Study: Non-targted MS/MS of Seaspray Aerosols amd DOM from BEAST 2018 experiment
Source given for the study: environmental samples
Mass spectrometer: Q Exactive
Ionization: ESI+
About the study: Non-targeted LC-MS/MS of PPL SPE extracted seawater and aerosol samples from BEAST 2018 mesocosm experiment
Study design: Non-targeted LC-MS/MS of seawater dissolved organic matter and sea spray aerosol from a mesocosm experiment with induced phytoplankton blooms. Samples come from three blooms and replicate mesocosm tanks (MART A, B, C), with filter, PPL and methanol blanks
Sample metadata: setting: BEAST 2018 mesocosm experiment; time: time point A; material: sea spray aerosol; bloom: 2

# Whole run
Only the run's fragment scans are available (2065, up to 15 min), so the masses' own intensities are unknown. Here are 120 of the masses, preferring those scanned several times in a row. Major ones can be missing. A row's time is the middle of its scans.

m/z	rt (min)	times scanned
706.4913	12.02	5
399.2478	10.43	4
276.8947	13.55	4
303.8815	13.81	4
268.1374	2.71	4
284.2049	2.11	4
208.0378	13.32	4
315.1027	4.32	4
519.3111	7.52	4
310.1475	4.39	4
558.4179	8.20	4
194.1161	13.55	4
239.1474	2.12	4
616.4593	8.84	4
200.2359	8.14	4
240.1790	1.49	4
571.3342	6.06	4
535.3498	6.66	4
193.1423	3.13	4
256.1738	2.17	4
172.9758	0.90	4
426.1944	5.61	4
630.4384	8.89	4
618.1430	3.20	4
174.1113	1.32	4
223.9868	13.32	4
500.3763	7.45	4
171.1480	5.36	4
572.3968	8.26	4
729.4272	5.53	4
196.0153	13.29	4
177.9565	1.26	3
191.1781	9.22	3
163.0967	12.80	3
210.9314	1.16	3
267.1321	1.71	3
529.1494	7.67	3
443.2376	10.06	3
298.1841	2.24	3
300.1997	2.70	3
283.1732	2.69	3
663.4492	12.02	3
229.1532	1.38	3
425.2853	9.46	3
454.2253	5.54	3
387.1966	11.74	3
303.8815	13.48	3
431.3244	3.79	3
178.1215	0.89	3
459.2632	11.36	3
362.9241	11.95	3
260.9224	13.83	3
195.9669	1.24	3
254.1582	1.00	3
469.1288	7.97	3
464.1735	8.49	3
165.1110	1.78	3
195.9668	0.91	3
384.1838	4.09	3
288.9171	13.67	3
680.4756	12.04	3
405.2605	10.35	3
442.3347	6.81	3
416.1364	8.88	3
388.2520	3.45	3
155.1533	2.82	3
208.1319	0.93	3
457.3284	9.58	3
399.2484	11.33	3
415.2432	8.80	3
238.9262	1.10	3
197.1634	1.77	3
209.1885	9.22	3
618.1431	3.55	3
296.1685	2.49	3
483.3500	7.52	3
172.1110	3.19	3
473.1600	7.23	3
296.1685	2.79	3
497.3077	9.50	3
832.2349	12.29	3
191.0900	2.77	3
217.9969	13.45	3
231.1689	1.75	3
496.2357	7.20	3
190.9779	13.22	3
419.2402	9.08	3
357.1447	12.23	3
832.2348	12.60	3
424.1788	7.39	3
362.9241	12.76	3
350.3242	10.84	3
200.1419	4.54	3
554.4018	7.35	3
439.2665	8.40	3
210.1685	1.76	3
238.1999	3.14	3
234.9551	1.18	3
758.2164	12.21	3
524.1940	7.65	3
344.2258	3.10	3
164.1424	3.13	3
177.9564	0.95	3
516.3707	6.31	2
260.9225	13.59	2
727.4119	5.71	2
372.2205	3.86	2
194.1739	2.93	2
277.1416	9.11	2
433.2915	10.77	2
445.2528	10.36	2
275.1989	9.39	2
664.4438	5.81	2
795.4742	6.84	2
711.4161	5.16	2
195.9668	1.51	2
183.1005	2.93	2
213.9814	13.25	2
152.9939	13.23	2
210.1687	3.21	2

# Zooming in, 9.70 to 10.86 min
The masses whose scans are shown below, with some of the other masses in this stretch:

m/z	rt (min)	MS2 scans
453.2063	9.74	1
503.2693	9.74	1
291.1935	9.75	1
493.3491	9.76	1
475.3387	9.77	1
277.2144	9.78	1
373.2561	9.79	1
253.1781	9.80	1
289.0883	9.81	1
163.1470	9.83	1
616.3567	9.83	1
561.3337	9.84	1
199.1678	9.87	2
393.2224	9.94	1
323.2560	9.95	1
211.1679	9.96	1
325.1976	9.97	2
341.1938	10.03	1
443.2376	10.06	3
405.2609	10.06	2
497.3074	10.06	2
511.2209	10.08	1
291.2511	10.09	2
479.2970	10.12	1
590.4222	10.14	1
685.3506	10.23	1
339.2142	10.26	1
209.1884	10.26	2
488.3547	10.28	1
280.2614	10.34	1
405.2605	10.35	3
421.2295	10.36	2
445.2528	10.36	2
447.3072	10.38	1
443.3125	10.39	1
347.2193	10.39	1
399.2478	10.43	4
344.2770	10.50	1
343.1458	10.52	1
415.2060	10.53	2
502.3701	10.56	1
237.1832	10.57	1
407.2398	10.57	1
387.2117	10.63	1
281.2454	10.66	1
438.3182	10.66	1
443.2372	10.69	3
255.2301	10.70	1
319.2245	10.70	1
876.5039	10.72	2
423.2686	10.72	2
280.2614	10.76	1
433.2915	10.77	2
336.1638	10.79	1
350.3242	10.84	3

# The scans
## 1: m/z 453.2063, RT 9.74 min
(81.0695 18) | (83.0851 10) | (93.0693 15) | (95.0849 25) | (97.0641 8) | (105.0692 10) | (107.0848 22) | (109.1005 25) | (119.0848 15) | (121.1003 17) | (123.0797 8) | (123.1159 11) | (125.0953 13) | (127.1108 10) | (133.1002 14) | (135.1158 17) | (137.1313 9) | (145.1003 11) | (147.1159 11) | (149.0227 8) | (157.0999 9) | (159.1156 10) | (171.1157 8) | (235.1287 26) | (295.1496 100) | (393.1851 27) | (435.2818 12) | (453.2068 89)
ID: Best ion formula, uncertain: C21H34NaO9+. (p = 0.82).
Peak formulas, by exact mass:
81.0695 = C6H9+
83.0851 = C6H11+
93.0693 = C7H9+
95.0849 = C7H11+
97.0641 = C6H9O+
105.0692 = C8H9+
107.0848 = C8H11+
109.1005 = C8H13+
119.0848 = C9H11+
121.1003 = C9H13+
123.0797 = C8H11O+
123.1159 = C9H15+
125.0953 = C8H13O+
127.1108 = C8H15O+
133.1002 = C10H13+
135.1158 = C10H15+
137.1313 = C10H17+
145.1003 = C11H13+
147.1159 = C11H15+
149.0227 = C8H5O3+
157.0999 = C12H13+
159.1156 = C12H15+
171.1157 = C13H15+
235.1287 = C12H20NaO3+
295.1496 = C14H24NaO5+
393.1851 = C19H30NaO7+ loss of C2H4O2
453.2068 = C21H34NaO9+ precursor

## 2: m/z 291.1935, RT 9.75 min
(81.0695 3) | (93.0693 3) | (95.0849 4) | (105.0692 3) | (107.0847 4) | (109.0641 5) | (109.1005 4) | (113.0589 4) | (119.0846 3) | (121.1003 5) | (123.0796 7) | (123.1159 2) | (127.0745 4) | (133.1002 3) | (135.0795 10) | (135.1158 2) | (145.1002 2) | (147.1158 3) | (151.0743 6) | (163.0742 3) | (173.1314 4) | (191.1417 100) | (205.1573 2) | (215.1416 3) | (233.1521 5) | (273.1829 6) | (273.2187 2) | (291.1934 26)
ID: Ion formula C18H27O3+; adduct and structure open. (p = 1.00).
Peak formulas, by exact mass:
107.0847 = C8H11+
109.0641 = C7H9O+
113.0589 = C6H9O2+
121.1003 = C9H13+
123.0796 = C8H11O+
135.0795 = C9H11O+
151.0743 = C9H11O2+
191.1417 = C13H19O+
233.1521 = C15H21O2+ loss of C3H6O
273.1829 = C18H25O2+ loss of H2O
291.1934 = C18H27O3+ precursor

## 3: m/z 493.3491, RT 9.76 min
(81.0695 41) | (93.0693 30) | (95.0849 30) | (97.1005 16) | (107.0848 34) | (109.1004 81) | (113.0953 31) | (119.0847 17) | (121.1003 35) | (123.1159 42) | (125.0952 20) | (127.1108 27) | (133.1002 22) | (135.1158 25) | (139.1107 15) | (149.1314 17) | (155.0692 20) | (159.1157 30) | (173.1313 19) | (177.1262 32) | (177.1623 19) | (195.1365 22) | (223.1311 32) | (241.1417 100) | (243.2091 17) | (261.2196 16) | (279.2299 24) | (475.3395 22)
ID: Level 4: C29H49O6+.
Peak formulas, by exact mass:
81.0695 = C6H9+
93.0693 = C7H9+
95.0849 = C7H11+
97.1005 = C7H13+
107.0848 = C8H11+
109.1004 = C8H13+
113.0953 = C7H13O+
119.0847 = C9H11+
121.1003 = C9H13+
123.1159 = C9H15+
125.0952 = C8H13O+
127.1108 = C8H15O+
133.1002 = C10H13+
135.1158 = C10H15+
139.1107 = C9H15O+
149.1314 = C11H17+
155.0692 = C8H11O3+
159.1157 = C12H15+
173.1313 = C13H17+
177.1262 = C12H17O+
177.1623 = C13H21+
195.1365 = C12H19O2+
223.1311 = C13H19O3+
241.1417 = C13H21O4+
243.2091 = C18H27+
261.2196 = C18H29O+
279.2299 = C18H31O2+
475.3395 = C29H47O5+ loss of H2O

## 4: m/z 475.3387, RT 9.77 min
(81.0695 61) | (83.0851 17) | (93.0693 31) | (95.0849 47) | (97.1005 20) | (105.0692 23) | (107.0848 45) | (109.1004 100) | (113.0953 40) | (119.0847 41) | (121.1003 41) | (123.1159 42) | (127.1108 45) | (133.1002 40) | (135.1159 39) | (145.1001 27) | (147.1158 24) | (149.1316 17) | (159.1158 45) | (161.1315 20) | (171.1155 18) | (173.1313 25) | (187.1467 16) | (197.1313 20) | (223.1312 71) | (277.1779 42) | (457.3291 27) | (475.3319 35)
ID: Ion formula C29H47O5+; adduct and structure open. (p = 0.98).
Peak formulas, by exact mass:
81.0695 = C6H9+
83.0851 = C6H11+
93.0693 = C7H9+
95.0849 = C7H11+
97.1005 = C7H13+
105.0692 = C8H9+
107.0848 = C8H11+
109.1004 = C8H13+
113.0953 = C7H13O+
119.0847 = C9H11+
121.1003 = C9H13+
123.1159 = C9H15+
127.1108 = C8H15O+
133.1002 = C10H13+
135.1159 = C10H15+
145.1001 = C11H13+
147.1158 = C11H15+
149.1316 = C11H17+
159.1158 = C12H15+
161.1315 = C12H17+
171.1155 = C13H15+
173.1313 = C13H17+
187.1467 = C14H19+
197.1313 = C15H17+
223.1312 = C13H19O3+
277.1779 = C17H25O3+
457.3291 = C29H45O4+ loss of H2O

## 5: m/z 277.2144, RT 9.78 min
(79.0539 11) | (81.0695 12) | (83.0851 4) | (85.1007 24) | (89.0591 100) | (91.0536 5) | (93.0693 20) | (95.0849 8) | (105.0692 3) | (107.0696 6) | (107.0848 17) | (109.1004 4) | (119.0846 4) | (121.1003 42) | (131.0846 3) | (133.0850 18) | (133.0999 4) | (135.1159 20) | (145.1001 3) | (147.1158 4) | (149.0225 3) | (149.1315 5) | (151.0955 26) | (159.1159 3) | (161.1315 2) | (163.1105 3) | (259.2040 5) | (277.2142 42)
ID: Ion formula C18H29O2+; adduct and structure open. (p = 1.00).
Peak formulas, by exact mass:
79.0539 = C6H7+
81.0695 = C6H9+
83.0851 = C6H11+
85.1007 = C6H13+
91.0536 = C7H7+
93.0693 = C7H9+
95.0849 = C7H11+
107.0848 = C8H11+
109.1004 = C8H13+
121.1003 = C9H13+
133.0999 = C10H13+
135.1159 = C10H15+
149.1315 = C11H17+
259.2040 = C18H27O+ loss of H2O
277.2142 = C18H29O2+ precursor

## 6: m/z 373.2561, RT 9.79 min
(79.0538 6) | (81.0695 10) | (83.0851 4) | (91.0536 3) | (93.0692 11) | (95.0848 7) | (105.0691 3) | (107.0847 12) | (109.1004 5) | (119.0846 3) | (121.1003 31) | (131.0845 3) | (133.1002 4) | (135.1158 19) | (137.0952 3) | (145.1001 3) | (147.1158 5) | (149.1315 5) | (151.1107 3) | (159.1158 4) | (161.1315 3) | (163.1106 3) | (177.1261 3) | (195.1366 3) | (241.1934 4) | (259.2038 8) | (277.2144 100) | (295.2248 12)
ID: Likely formula C20H36O6 ([M+H]+, ion C20H37O6+). (p = 0.94).
Peak formulas, by exact mass:
79.0538 = C6H7+
81.0695 = C6H9+
93.0692 = C7H9+
95.0848 = C7H11+
107.0847 = C8H11+
109.1004 = C8H13+
121.1003 = C9H13+
133.1002 = C10H13+
135.1158 = C10H15+
147.1158 = C11H15+
149.1315 = C11H17+
159.1158 = C12H15+
241.1934 = C18H25+
259.2038 = C18H27O+
277.2144 = C18H29O2+
295.2248 = C18H31O3+ loss of C2H6O3

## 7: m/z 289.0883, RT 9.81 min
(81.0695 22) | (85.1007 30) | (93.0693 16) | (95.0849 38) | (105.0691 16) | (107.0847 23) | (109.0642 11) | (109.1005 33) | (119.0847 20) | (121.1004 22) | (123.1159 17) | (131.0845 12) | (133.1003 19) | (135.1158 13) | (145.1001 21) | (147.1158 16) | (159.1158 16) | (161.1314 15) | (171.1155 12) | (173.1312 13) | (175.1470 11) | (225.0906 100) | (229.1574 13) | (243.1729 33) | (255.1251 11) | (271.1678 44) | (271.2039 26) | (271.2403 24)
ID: Small ions: 171.1155 C13H15+, 159.1158 C12H15+, 147.1158 C11H15+, 145.1001 C11H13+, 135.1158 C10H15+, 133.1003 C10H13+, 131.0845 C10H11+, 121.1004 C9H13+, 119.0847 C9H11+, 109.1005 C8H13+, 109.0642 C7H9O+, 107.0847 C8H11+, 105.0691 C8H9+, 95.0849 C7H11+, 93.0693 C7H9+, 85.1007 C6H13+, 81.0695 C6H9+. Formula: undetermined. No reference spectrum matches.

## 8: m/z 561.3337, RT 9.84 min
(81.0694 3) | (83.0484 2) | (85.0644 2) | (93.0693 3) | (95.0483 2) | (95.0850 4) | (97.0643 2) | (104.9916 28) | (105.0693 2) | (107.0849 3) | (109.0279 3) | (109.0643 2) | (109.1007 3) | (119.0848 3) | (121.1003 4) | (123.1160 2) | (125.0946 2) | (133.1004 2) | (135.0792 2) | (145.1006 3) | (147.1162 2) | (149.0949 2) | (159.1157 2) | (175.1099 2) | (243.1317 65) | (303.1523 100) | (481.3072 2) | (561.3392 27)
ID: Candidate ion formulas, none certain: C27H49N2O10+ 0.38; C29H54O6PS+ 0.12. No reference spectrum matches.

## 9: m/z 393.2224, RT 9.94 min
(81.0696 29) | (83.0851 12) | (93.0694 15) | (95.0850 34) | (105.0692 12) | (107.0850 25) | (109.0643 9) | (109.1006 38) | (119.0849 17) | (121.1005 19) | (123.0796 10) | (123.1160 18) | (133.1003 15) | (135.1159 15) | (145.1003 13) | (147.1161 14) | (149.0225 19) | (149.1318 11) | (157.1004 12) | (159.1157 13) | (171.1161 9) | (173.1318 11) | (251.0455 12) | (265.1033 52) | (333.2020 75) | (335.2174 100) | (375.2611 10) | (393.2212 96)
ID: Losses from the precursor: C2H4O2 to 333.2020. Small ions: 173.1318 C13H17+, 171.1161 C13H15+, 159.1157 C12H15+, 157.1004 C12H13+, 149.1318 C11H17+, 147.1161 C11H15+, 145.1003 C11H13+, 135.1159 C10H15+, 133.1003 C10H13+, 123.1160 C9H15+, 123.0796 C8H11O+, 121.1005 C9H13+, 119.0849 C9H11+, 109.1006 C8H13+, 109.0643 C7H9O+, 107.0850 C8H11+, 105.0692 C8H9+, 95.0850 C7H11+, 93.0694 C7H9+, 83.0851 C6H11+, 81.0696 C6H9+. Candidate ion formulas, none certain: C20H34NaO6+ 0.11. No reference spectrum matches.

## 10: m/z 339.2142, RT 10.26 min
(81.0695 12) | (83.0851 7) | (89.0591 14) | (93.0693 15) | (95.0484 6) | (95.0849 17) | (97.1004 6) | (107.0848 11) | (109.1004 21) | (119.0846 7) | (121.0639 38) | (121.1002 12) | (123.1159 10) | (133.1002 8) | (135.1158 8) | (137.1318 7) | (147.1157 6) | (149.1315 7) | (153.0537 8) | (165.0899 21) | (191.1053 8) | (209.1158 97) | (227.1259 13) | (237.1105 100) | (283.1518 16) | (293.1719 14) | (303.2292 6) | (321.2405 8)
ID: Likely formula C19H30O5 ([M+H]+, ion C19H31O5+). (p = 0.87).
Peak formulas, by exact mass:
81.0695 = C6H9+
83.0851 = C6H11+
93.0693 = C7H9+
95.0484 = C6H7O+
95.0849 = C7H11+
97.1004 = C7H13+
107.0848 = C8H11+
109.1004 = C8H13+
119.0846 = C9H11+
121.0639 = C8H9O+
121.1002 = C9H13+
123.1159 = C9H15+
133.1002 = C10H13+
135.1158 = C10H15+
137.1318 = C10H17+
147.1157 = C11H15+
149.1315 = C11H17+
153.0537 = C8H9O3+
165.0899 = C10H13O2+
191.1053 = C12H15O2+
209.1158 = C12H17O3+
227.1259 = C12H19O4+
237.1105 = C13H17O4+
283.1518 = C15H23O5+ loss of C4H8
293.1719 = C17H25O4+ loss of C2H6O

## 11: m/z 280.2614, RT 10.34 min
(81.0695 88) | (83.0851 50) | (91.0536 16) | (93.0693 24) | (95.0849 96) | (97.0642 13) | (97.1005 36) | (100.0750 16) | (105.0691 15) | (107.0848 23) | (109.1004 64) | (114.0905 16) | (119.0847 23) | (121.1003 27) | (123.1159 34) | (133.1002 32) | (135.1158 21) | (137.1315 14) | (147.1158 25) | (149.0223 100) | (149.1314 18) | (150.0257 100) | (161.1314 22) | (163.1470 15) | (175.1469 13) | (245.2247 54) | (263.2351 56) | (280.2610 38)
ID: Ion formula C18H34NO+; adduct and structure open. (p = 0.97). Class: Fatty Acyls.
Peak formulas, by exact mass:
81.0695 = C6H9+
83.0851 = C6H11+
91.0536 = C7H7+
93.0693 = C7H9+
95.0849 = C7H11+
97.0642 = C6H9O+
97.1005 = C7H13+
100.0750 = C5H10NO+
105.0691 = C8H9+
107.0848 = C8H11+
109.1004 = C8H13+
114.0905 = C6H12NO+
119.0847 = C9H11+
121.1003 = C9H13+
123.1159 = C9H15+
133.1002 = C10H13+
135.1158 = C10H15+
137.1315 = C10H17+
147.1158 = C11H15+
149.1314 = C11H17+
163.1470 = C12H19+
245.2247 = C18H29+ loss of H2O + NH3
263.2351 = C18H31O+ loss of NH3
280.2610 = C18H34NO+ precursor

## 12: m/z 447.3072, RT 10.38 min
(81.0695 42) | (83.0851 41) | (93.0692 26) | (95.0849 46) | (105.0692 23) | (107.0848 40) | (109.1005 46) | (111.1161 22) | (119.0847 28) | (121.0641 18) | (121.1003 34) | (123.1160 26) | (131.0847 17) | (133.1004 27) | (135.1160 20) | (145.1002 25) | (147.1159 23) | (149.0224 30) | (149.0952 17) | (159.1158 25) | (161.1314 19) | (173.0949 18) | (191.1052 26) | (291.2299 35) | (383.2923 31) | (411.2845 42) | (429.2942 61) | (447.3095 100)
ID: Ion formula C27H43O5+; adduct and structure open. (p = 1.00). Class: Steroids and steroid derivatives.
Peak formulas, by exact mass:
81.0695 = C6H9+
83.0851 = C6H11+
93.0692 = C7H9+
95.0849 = C7H11+
105.0692 = C8H9+
107.0848 = C8H11+
109.1005 = C8H13+
111.1161 = C8H15+
119.0847 = C9H11+
121.0641 = C8H9O+
121.1003 = C9H13+
123.1160 = C9H15+
131.0847 = C10H11+
133.1004 = C10H13+
135.1160 = C10H15+
145.1002 = C11H13+
147.1159 = C11H15+
149.0224 = C8H5O3+
149.0952 = C10H13O+
159.1158 = C12H15+
161.1314 = C12H17+
173.0949 = C12H13O+
191.1052 = C12H15O2+
291.2299 = C19H31O2+
383.2923 = C26H39O2+ loss of CH2O2 + H2O
447.3095 = C27H43O5+ precursor

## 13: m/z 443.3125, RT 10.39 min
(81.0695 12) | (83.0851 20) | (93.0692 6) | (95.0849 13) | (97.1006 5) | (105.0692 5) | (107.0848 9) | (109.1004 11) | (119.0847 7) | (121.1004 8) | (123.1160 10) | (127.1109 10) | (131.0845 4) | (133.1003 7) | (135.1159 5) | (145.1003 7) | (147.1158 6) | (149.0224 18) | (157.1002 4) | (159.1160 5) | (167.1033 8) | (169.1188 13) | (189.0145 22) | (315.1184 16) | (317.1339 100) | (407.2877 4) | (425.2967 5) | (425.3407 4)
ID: Best ion formula, uncertain: C28H43O4+.

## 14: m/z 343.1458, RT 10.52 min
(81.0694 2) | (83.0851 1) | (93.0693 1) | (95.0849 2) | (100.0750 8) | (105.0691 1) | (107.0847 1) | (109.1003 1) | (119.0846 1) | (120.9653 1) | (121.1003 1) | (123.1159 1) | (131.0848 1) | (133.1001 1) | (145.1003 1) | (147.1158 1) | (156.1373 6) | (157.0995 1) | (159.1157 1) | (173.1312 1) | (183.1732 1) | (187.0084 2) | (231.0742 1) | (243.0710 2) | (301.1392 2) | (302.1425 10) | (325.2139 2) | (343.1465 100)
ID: Small ions: 173.1312 C13H17+, 159.1157 C12H15+, 156.1373 C9H18NO+, 147.1158 C11H15+, 145.1003 C11H13+, 133.1001 C10H13+, 131.0848 C10H11+, 123.1159 C9H15+, 121.1003 C9H13+, 119.0846 C9H11+, 109.1003 C8H13+, 107.0847 C8H11+, 105.0691 C8H9+, 100.0750 C5H10NO+, 95.0849 C7H11+, 93.0693 C7H9+, 83.0851 C6H11+, 81.0694 C6H9+. Formula: undetermined. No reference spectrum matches.

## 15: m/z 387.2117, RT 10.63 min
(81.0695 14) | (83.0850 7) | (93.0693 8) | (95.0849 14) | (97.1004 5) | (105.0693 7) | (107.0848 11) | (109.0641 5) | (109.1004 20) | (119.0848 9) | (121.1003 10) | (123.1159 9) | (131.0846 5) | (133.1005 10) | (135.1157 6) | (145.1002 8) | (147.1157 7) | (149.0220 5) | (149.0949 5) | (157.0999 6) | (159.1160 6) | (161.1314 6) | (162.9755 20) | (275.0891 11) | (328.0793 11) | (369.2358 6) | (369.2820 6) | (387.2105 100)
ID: Best ion formula, uncertain: C21H32NaO5+. This ion alone may not settle the call. (p = 0.71).
Peak formulas, by exact mass:
81.0695 = C6H9+
83.0850 = C6H11+
93.0693 = C7H9+
95.0849 = C7H11+
97.1004 = C7H13+
105.0693 = C8H9+
107.0848 = C8H11+
109.0641 = C7H9O+
109.1004 = C8H13+
119.0848 = C9H11+
121.1003 = C9H13+
123.1159 = C9H15+
131.0846 = C10H11+
133.1005 = C10H13+
135.1157 = C10H15+
145.1002 = C11H13+
147.1157 = C11H15+
149.0220 = C8H5O3+
149.0949 = C10H13O+
157.0999 = C12H13+
159.1160 = C12H15+
161.1314 = C12H17+
387.2105 = C21H32NaO5+ precursor

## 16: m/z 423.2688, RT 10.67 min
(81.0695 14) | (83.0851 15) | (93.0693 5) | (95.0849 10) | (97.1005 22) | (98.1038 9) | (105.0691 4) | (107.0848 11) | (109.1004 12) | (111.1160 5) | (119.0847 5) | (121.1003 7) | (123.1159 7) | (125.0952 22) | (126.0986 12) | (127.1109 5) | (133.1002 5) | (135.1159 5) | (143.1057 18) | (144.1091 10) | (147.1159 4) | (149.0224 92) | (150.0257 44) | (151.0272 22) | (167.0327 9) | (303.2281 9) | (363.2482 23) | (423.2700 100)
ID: Likely formula C22H40O6 ([M+Na]+, ion C22H40NaO6+). This scan alone may not settle the call. (p = 0.90).
Peak formulas, by exact mass:
81.0695 = C6H9+
83.0851 = C6H11+
93.0693 = C7H9+
95.0849 = C7H11+
97.1005 = C7H13+
105.0691 = C8H9+
107.0848 = C8H11+
109.1004 = C8H13+
111.1160 = C8H15+
119.0847 = C9H11+
121.1003 = C9H13+
123.1159 = C9H15+
125.0952 = C8H13O+
127.1109 = C8H15O+
133.1002 = C10H13+
135.1159 = C10H15+
143.1057 = C8H15O2+
147.1159 = C11H15+
149.0224 = C8H5O3+
167.0327 = C8H7O4+
303.2281 = C18H32NaO2+
363.2482 = C20H36NaO4+ loss of C2H4O2
423.2700 = C22H40NaO6+ precursor

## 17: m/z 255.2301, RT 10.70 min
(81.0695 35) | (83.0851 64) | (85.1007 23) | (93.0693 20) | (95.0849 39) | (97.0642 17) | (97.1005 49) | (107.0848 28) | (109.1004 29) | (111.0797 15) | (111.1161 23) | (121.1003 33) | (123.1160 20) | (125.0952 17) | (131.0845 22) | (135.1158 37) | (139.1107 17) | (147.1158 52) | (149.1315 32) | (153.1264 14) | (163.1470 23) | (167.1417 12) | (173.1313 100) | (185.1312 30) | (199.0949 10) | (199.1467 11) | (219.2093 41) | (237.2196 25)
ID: Ion formula C16H31O2+; adduct and structure open. (p = 1.00).
Peak formulas, by exact mass:
81.0695 = C6H9+
83.0851 = C6H11+
85.1007 = C6H13+
93.0693 = C7H9+
95.0849 = C7H11+
97.0642 = C6H9O+
97.1005 = C7H13+
107.0848 = C8H11+
109.1004 = C8H13+
111.0797 = C7H11O+
111.1161 = C8H15+
121.1003 = C9H13+
123.1160 = C9H15+
125.0952 = C8H13O+
135.1158 = C10H15+
139.1107 = C9H15O+
153.1264 = C10H17O+
167.1417 = C11H19O+ loss of C5H12O
219.2093 = C16H27+ loss of 2 H2O
237.2196 = C16H29O+ loss of H2O

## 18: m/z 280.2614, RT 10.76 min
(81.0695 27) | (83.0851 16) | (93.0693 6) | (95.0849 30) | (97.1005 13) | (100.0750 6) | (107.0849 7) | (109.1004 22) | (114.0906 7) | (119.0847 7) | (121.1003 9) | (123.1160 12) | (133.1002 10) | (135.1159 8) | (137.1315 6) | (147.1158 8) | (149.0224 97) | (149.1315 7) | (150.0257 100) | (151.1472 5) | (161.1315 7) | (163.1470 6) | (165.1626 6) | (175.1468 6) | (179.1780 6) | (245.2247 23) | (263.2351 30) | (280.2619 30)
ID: Best ion formula, uncertain: C18H34NO+.

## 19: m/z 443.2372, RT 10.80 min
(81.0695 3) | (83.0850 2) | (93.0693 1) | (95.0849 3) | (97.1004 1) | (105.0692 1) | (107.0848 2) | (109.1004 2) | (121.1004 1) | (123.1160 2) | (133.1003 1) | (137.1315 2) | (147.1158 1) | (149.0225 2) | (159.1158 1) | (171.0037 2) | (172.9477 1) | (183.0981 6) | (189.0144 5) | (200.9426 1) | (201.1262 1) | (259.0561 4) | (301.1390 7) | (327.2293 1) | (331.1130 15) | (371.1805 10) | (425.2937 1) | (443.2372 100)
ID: Likely formula C24H36O6 ([M+Na]+, ion C24H36NaO6+). This scan alone may not settle the call. (p = 0.92).
Peak formulas, by exact mass:
81.0695 = C6H9+
83.0850 = C6H11+
93.0693 = C7H9+
95.0849 = C7H11+
97.1004 = C7H13+
105.0692 = C8H9+
107.0848 = C8H11+
109.1004 = C8H13+
121.1004 = C9H13+
123.1160 = C9H15+
133.1003 = C10H13+
137.1315 = C10H17+
147.1158 = C11H15+
149.0225 = C8H5O3+
159.1158 = C12H15+
183.0981 = C8H16NaO3+
189.0144 = C8H6NaO4+
201.1262 = C14H17O+
259.0561 = C12H12NaO5+
301.1390 = C16H22NaO4+
327.2293 = C22H31O2+
331.1130 = C16H20NaO6+
371.1805 = C20H28NaO5+ loss of C4H8O
443.2372 = C24H36NaO6+ precursor

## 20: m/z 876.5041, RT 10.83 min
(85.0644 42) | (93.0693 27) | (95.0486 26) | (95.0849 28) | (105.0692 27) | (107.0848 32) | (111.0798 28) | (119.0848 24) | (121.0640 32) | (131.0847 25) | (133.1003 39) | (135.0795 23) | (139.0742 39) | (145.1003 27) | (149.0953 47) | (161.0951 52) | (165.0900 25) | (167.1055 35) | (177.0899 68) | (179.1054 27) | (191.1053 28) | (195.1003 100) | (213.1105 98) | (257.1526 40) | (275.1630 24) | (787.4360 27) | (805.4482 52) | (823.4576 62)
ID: [M+NH4]+ of C47H70O14; a weak lead is CC1=CC(C)CC2(C)CCC(O2)C23CCC(C)(CC(O2)C2OC(C)(CC2=O)C2OC4(CCCC(O4)C(C)C(=O)OC4CC(C5(O)OCCC(C)C5O)OC4C=C1)CCC2O)O3 or something close to it. (p = 0.51).
Peak formulas, by exact mass:
85.0644 = C5H9O+
93.0693 = C7H9+
95.0486 = C6H7O+
95.0849 = C7H11+
105.0692 = C8H9+
107.0848 = C8H11+
111.0798 = C7H11O+
119.0848 = C9H11+
121.0640 = C8H9O+
131.0847 = C10H11+
133.1003 = C10H13+
135.0795 = C9H11O+
139.0742 = C8H11O2+
145.1003 = C11H13+
149.0953 = C10H13O+
161.0951 = C11H13O+
165.0900 = C10H13O2+
167.1055 = C10H15O2+
177.0899 = C11H13O2+
179.1054 = C11H15O2+
191.1053 = C12H15O2+
195.1003 = C11H15O3+
213.1105 = C11H17O4+
257.1526 = C17H21O2+
275.1630 = C17H23O3+
787.4360 = C47H63O10+
805.4482 = C47H65O11+
823.4576 = C47H67O12+ loss of 2 H2O + NH3

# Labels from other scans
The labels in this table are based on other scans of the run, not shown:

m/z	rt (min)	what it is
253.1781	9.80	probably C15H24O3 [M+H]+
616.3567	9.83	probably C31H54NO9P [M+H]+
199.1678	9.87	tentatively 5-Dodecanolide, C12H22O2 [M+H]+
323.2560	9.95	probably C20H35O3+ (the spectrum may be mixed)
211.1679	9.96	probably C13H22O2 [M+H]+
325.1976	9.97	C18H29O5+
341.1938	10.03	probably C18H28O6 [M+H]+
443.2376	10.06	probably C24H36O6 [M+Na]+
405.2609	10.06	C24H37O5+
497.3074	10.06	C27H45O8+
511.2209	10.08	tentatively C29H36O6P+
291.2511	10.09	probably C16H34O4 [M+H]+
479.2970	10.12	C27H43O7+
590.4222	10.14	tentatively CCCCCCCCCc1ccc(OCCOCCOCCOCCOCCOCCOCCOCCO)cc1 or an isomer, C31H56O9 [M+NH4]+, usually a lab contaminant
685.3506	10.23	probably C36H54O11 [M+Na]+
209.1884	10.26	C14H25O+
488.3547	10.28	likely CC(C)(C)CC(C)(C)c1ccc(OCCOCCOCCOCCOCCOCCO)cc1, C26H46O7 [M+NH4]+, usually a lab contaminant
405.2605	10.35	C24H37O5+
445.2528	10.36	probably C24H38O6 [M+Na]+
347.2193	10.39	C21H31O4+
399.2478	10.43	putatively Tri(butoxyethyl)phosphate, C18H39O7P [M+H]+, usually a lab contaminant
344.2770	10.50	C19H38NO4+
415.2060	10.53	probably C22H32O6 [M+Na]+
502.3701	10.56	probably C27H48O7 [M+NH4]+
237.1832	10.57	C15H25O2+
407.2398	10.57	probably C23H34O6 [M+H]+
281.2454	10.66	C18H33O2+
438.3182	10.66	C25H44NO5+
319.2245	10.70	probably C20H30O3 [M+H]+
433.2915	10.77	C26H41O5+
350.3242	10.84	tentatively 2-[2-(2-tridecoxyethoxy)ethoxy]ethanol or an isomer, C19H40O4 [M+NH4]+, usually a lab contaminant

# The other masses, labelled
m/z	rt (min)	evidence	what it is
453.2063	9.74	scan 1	tentatively C21H34NaO9+
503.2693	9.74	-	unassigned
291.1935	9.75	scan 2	C18H27O3+
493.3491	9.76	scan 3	C29H49O6+
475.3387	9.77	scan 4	C29H47O5+
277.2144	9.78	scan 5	C18H29O2+
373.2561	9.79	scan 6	probably C20H36O6 [M+H]+
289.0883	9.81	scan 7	unassigned
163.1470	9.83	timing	probably [M+H-2H2O]+ of the molecule that gives 199.1678 (tentatively 5-Dodecanolide)
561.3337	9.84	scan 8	unassigned
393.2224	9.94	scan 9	unassigned
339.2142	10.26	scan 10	probably C19H30O5 [M+H]+
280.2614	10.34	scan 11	C18H34NO+
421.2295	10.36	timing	probably [M+Na]+ of the molecule that gives 399.2478 (putatively Tri(butoxyethyl)phosphate), usually a lab contaminant
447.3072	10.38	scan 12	C27H43O5+
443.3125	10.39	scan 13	tentatively C28H43O4+
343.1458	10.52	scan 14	unassigned
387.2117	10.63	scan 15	tentatively C21H32NaO5+
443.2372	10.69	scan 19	probably C24H36O6 [M+Na]+
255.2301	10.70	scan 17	C16H31O2+
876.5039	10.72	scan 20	tentatively CC1=CC(C)CC2(C)CCC(O2)C23CCC(C)(CC(O2)C2OC(C)(CC2=O)C2OC4(CCCC(O4)C(C)C(=O)OC4CC(C5(O)OCCC(C)C5O)OC4C=C1)CCC2O)O3 or an isomer, C47H70O14 [M+NH4]+
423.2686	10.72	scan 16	probably C22H40O6 [M+Na]+
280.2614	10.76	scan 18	tentatively C18H34NO+
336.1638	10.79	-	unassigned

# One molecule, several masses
- At 9.87 min, 2 masses probably come from one molecule, tentatively 5-Dodecanolide (C12H22O2): 199.1678 [M+H]+ and 163.1470 [M+H-2H2O]+.
- At 10.43 min, 2 masses probably come from one molecule, putatively Tri(butoxyethyl)phosphate (C18H39O7P), usually a lab contaminant: 399.2478 [M+H]+ and 421.2295 [M+Na]+.